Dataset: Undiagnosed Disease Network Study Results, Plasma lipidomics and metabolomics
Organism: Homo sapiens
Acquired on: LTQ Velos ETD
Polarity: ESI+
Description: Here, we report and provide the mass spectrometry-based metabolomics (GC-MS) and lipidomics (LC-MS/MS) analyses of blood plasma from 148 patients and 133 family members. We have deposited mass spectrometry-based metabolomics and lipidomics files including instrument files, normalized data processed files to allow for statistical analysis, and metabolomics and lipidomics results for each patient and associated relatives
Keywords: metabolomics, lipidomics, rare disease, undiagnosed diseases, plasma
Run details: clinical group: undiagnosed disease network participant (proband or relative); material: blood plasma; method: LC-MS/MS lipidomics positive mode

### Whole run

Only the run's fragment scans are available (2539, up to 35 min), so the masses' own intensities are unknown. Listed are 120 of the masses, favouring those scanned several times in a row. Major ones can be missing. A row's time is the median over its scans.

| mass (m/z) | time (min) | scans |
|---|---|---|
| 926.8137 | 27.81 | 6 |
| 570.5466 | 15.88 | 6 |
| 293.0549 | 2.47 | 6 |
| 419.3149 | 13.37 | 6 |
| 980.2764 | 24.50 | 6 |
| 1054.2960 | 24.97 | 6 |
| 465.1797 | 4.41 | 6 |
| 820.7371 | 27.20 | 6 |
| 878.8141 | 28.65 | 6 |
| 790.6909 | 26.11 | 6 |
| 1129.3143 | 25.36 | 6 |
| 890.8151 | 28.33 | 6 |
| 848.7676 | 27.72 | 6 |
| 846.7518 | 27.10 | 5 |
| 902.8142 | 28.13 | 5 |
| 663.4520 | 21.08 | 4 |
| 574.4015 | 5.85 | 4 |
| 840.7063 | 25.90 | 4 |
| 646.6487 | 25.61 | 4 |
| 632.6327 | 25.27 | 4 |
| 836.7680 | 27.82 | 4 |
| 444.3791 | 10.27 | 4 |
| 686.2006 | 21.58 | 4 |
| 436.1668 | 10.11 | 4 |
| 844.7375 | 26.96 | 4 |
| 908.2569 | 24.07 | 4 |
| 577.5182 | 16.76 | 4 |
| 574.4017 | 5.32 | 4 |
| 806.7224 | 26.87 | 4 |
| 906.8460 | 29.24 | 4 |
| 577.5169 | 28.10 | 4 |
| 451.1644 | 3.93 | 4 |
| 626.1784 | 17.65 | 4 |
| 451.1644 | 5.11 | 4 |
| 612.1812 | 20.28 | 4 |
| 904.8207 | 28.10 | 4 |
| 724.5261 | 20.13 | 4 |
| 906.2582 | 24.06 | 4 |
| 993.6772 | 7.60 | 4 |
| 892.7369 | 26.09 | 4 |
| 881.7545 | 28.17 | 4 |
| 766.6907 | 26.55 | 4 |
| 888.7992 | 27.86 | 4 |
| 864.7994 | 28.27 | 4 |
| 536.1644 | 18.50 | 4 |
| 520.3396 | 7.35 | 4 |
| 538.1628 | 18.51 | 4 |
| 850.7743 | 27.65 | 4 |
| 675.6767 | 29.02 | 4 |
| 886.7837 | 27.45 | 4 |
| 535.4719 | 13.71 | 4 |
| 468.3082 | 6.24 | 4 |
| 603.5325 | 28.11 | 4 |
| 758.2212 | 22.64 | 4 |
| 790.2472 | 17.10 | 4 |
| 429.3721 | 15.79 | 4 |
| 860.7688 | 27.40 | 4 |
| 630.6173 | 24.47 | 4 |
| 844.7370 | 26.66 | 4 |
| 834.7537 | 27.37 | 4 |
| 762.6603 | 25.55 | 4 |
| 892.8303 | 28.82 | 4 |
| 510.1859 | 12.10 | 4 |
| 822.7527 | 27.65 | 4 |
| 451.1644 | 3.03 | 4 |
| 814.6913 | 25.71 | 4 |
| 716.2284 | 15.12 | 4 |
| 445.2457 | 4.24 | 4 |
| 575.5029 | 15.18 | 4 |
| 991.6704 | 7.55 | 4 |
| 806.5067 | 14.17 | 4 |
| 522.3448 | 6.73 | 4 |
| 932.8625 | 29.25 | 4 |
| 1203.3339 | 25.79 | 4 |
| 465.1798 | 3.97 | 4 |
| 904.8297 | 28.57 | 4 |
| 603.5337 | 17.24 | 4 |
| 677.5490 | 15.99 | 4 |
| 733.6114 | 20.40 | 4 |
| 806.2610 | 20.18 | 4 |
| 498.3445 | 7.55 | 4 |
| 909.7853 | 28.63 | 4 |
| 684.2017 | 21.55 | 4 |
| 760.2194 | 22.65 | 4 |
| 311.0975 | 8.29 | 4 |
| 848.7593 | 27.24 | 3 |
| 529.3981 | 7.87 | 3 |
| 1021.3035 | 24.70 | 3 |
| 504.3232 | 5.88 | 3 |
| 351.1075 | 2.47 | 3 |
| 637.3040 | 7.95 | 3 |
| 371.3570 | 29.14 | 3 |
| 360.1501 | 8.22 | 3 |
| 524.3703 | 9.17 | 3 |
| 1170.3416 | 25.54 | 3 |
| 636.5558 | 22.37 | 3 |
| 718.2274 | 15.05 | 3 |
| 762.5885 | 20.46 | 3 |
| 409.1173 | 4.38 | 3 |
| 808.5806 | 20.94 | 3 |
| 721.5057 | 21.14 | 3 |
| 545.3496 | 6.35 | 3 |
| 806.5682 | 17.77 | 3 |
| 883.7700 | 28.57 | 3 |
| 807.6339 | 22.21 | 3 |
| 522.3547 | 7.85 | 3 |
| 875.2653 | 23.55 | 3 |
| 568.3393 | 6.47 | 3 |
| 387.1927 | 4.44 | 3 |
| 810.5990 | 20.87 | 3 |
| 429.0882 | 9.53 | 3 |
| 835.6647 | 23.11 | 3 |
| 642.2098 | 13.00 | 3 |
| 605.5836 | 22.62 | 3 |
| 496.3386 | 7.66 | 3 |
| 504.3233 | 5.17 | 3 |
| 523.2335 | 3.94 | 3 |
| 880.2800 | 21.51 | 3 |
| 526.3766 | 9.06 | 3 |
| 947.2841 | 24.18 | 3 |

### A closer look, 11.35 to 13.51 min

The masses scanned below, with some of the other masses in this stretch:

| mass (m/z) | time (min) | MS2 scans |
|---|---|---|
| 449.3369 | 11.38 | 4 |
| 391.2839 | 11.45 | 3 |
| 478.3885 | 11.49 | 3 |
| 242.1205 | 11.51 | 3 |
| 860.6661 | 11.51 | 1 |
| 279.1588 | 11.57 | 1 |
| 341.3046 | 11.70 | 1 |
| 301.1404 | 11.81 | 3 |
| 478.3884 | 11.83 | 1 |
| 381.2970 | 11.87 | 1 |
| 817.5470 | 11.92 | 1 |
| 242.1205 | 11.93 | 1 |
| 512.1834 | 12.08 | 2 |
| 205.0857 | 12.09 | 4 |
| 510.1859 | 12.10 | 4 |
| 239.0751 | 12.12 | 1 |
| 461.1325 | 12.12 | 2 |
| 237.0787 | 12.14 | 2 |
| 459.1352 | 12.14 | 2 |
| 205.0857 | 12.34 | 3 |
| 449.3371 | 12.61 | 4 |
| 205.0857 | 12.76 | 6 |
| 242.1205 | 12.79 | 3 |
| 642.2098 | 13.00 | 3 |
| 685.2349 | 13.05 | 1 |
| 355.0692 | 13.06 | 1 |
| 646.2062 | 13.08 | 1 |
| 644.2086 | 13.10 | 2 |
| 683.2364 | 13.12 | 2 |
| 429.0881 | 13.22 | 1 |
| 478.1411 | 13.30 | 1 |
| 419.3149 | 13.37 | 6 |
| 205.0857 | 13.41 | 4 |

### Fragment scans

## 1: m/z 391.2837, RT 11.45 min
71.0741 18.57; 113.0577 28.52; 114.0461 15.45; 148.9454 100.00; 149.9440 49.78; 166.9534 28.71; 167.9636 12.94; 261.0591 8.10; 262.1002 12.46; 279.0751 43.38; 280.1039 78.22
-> Ion formula probably C24H39O4+. A better scan would help confirm this. Some main peaks are unassigned, so the spectrum may be mixed.

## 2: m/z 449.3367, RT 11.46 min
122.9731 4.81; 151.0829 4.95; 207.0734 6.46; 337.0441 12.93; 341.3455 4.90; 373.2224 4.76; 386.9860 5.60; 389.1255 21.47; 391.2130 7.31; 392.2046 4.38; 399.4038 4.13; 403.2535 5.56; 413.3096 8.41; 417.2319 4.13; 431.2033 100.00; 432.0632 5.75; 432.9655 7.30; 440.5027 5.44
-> Ion formula probably C26H45N2O4+. A better scan would help confirm this. Some main peaks are unassigned, so the spectrum may be mixed.

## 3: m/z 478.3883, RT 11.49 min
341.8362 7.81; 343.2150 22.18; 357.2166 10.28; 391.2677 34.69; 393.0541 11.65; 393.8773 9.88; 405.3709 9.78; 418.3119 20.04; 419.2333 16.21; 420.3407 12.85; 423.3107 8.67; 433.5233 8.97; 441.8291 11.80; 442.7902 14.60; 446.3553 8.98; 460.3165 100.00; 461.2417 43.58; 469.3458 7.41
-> Ion formula probably C29H52NO4+. Some main peaks are unassigned, so the spectrum may be mixed.

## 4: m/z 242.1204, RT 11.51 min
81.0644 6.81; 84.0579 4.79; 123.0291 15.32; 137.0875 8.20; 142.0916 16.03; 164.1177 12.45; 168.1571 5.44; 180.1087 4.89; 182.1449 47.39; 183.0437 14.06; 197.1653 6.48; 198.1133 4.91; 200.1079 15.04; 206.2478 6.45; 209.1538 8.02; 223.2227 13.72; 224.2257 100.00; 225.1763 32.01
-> Ion formula probably C12H20NO2S+. A better scan would help confirm this. Some main peaks are unassigned, so the spectrum may be mixed.

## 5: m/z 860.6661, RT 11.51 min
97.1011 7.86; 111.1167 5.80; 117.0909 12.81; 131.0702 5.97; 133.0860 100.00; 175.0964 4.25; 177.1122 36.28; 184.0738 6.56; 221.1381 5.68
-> [M+NH4]+ of C44H90O14; a weak lead is CCCCCCCCCCCCCCCCCCOCCOCCOCCOCCOCCOCCOCCOCCOCCOCCOCCOCCOCCO or something close to it.

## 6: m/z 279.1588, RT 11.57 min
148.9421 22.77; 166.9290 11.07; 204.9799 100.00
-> The ion is C16H23O4+. A better scan would help confirm this. Some main peaks are unassigned, so the spectrum may be mixed.

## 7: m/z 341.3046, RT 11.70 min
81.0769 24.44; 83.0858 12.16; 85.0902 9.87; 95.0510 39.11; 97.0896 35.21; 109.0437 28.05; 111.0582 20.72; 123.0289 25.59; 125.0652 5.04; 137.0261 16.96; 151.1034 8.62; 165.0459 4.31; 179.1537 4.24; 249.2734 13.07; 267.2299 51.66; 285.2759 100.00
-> Ion formula probably C21H41O3+. A better scan would help confirm this. Some main peaks are unassigned, so the spectrum may be mixed.

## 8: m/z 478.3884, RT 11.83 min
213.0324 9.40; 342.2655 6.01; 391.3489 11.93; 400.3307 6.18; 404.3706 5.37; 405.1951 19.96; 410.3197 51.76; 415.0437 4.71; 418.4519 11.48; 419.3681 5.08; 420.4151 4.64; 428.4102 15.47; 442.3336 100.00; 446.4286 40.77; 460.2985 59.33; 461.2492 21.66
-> Ion formula probably C29H52NO4+. A better scan would help confirm this. Some main peaks are unassigned, so the spectrum may be mixed.

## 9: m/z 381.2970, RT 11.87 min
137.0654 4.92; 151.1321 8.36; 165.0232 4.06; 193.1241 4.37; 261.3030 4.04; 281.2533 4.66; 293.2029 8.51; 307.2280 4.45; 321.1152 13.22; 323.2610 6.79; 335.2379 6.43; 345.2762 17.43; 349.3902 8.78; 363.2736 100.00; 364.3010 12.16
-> Ion formula probably C21H42NaO4+. A better scan would help confirm this. Some main peaks are unassigned, so the spectrum may be mixed.

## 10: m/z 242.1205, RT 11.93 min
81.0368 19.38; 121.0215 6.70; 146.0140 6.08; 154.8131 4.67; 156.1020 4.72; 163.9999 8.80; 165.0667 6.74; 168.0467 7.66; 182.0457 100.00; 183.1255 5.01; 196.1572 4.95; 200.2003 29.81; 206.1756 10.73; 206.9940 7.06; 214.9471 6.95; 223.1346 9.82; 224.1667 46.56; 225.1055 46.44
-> Ion formula probably C12H20NO2S+. A better scan would help confirm this. Some main peaks are unassigned, so the spectrum may be mixed.

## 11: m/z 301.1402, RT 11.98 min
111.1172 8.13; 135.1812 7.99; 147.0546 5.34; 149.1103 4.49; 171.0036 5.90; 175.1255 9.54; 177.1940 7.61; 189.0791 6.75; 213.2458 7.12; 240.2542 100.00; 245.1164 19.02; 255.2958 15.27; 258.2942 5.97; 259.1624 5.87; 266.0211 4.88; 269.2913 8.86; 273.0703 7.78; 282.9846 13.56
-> The ion is C16H22NaO4+. A better scan would help confirm this.

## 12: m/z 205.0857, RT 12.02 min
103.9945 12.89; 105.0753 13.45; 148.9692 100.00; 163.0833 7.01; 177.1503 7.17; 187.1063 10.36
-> Ion formula probably C12H13O3+. A better scan would help confirm this. Some main peaks are unassigned, so the spectrum may be mixed.

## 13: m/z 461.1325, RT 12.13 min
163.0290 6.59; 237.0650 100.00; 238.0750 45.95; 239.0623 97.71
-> Candidate ion formulas, none certain: C17H25N4O9S+ 0.15.

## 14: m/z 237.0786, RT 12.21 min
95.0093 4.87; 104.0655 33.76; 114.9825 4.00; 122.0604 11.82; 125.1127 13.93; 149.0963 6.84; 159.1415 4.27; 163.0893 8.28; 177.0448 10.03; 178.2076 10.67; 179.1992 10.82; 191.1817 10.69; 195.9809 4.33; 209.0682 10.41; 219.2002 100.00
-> By mass alone: 149.0963 C10H13O+, 122.0604 C7H8NO+.

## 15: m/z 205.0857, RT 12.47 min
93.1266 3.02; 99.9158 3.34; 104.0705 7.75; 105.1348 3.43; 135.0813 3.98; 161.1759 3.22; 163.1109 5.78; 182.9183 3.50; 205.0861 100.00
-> Ion formula probably C12H13O3+. A better scan would help confirm this.

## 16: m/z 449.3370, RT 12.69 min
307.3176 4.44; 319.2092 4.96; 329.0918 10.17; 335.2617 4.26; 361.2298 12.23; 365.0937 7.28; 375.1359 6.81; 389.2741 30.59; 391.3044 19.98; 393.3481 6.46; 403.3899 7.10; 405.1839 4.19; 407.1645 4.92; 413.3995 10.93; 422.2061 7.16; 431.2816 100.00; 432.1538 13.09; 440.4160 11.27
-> Ion formula probably C26H45N2O4+. Some main peaks are unassigned, so the spectrum may be mixed.

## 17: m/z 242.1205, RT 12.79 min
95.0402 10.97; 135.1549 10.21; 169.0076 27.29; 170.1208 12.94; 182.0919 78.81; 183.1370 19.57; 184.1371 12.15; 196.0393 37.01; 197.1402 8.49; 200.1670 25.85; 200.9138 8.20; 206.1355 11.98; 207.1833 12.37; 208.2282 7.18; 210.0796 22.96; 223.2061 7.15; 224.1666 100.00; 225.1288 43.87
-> Ion formula probably C12H20NO2S+. A better scan would help confirm this. Some main peaks are unassigned, so the spectrum may be mixed.

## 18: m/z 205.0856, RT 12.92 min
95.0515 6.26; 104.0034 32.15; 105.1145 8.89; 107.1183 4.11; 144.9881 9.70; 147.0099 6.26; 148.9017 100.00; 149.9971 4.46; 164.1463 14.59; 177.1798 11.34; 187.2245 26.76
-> Ion formula probably C12H13O3+. A better scan would help confirm this. Some main peaks are unassigned, so the spectrum may be mixed.

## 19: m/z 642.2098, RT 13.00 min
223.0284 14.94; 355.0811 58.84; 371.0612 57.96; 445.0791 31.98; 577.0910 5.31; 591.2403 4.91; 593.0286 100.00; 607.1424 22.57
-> Likely siloxane background ion. A better scan would help confirm this.

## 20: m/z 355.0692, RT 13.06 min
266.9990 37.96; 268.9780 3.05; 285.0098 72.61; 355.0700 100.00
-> Likely siloxane background ion.

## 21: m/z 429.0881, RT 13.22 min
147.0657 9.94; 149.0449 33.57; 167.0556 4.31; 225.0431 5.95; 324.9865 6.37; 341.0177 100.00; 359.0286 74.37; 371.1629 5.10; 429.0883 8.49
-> Likely siloxane background ion.

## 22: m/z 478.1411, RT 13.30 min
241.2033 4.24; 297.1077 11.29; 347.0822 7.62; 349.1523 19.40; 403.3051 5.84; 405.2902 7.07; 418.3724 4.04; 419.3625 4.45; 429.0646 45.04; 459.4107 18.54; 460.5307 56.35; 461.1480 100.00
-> Likely siloxane background ion. A better scan would help confirm this.

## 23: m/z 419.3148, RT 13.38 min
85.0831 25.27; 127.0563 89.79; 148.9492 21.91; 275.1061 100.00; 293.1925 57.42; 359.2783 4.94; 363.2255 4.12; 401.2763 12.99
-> The ion is C26H43O4+. A better scan would help confirm this. Some main peaks are unassigned, so the spectrum may be mixed.

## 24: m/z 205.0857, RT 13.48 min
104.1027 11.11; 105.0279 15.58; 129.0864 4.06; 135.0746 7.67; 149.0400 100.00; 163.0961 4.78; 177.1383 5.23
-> Ion formula probably C12H13O3+. A better scan would help confirm this.

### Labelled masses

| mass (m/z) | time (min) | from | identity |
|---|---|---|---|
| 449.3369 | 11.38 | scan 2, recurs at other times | tentatively C26H45N2O4+ (the spectrum may be mixed) (perhaps background, or a peak's tail) |
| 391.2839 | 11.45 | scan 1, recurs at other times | tentatively C24H39O4+ (the spectrum may be mixed) (perhaps background, or a peak's tail) |
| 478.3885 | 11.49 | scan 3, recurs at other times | tentatively C29H52NO4+ (the spectrum may be mixed) (perhaps background, or a peak's tail) |
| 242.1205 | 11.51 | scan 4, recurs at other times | tentatively C12H20NO2S+ (the spectrum may be mixed) (perhaps background, or a peak's tail) |
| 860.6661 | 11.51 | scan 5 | tentatively CCCCCCCCCCCCCCCCCCOCCOCCOCCOCCOCCOCCOCCOCCOCCOCCOCCOCCOCCO or an isomer, C44H90O14 [M+NH4]+, usually a lab contaminant |
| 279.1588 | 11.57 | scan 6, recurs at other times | probably C16H23O4+ (the spectrum may be mixed) (perhaps background, or a peak's tail) |
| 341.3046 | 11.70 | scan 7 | tentatively C21H41O3+ (the spectrum may be mixed) |
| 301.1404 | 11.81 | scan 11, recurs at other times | probably C16H22NaO4+ (perhaps background, or a peak's tail) |
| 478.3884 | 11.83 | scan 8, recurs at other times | tentatively C29H52NO4+ (the spectrum may be mixed) (perhaps background, or a peak's tail) |
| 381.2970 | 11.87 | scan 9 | tentatively C21H42NaO4+ (the spectrum may be mixed) |
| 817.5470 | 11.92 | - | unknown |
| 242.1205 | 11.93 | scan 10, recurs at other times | tentatively C12H20NO2S+ (the spectrum may be mixed) (perhaps background, or a peak's tail) |
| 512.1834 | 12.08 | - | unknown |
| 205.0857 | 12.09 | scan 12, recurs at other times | tentatively C12H13O3+ (the spectrum may be mixed) (perhaps background, or a peak's tail) |
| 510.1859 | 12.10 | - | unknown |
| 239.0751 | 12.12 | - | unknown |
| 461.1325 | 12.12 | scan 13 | unknown |
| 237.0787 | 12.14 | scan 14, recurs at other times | unknown (perhaps background, or a peak's tail) |
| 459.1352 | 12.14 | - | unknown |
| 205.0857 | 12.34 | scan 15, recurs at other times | tentatively C12H13O3+ (perhaps background, or a peak's tail) |
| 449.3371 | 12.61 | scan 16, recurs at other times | tentatively C26H45N2O4+ (the spectrum may be mixed) (perhaps background, or a peak's tail) |
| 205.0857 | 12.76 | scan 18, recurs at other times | tentatively C12H13O3+ (the spectrum may be mixed) (perhaps background, or a peak's tail) |
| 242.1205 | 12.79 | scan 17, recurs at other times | tentatively C12H20NO2S+ (the spectrum may be mixed) (perhaps background, or a peak's tail) |
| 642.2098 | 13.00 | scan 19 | probably a siloxane background ion |
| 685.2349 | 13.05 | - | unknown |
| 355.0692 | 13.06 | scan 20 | probably a siloxane background ion |
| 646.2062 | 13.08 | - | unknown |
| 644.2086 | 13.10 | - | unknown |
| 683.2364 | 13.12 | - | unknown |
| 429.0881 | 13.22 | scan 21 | probably a siloxane background ion |
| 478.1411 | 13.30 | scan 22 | probably a siloxane background ion |
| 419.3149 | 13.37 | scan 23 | probably C26H43O4+ (the spectrum may be mixed) |
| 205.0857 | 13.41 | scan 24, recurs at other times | tentatively C12H13O3+ (perhaps background, or a peak's tail) |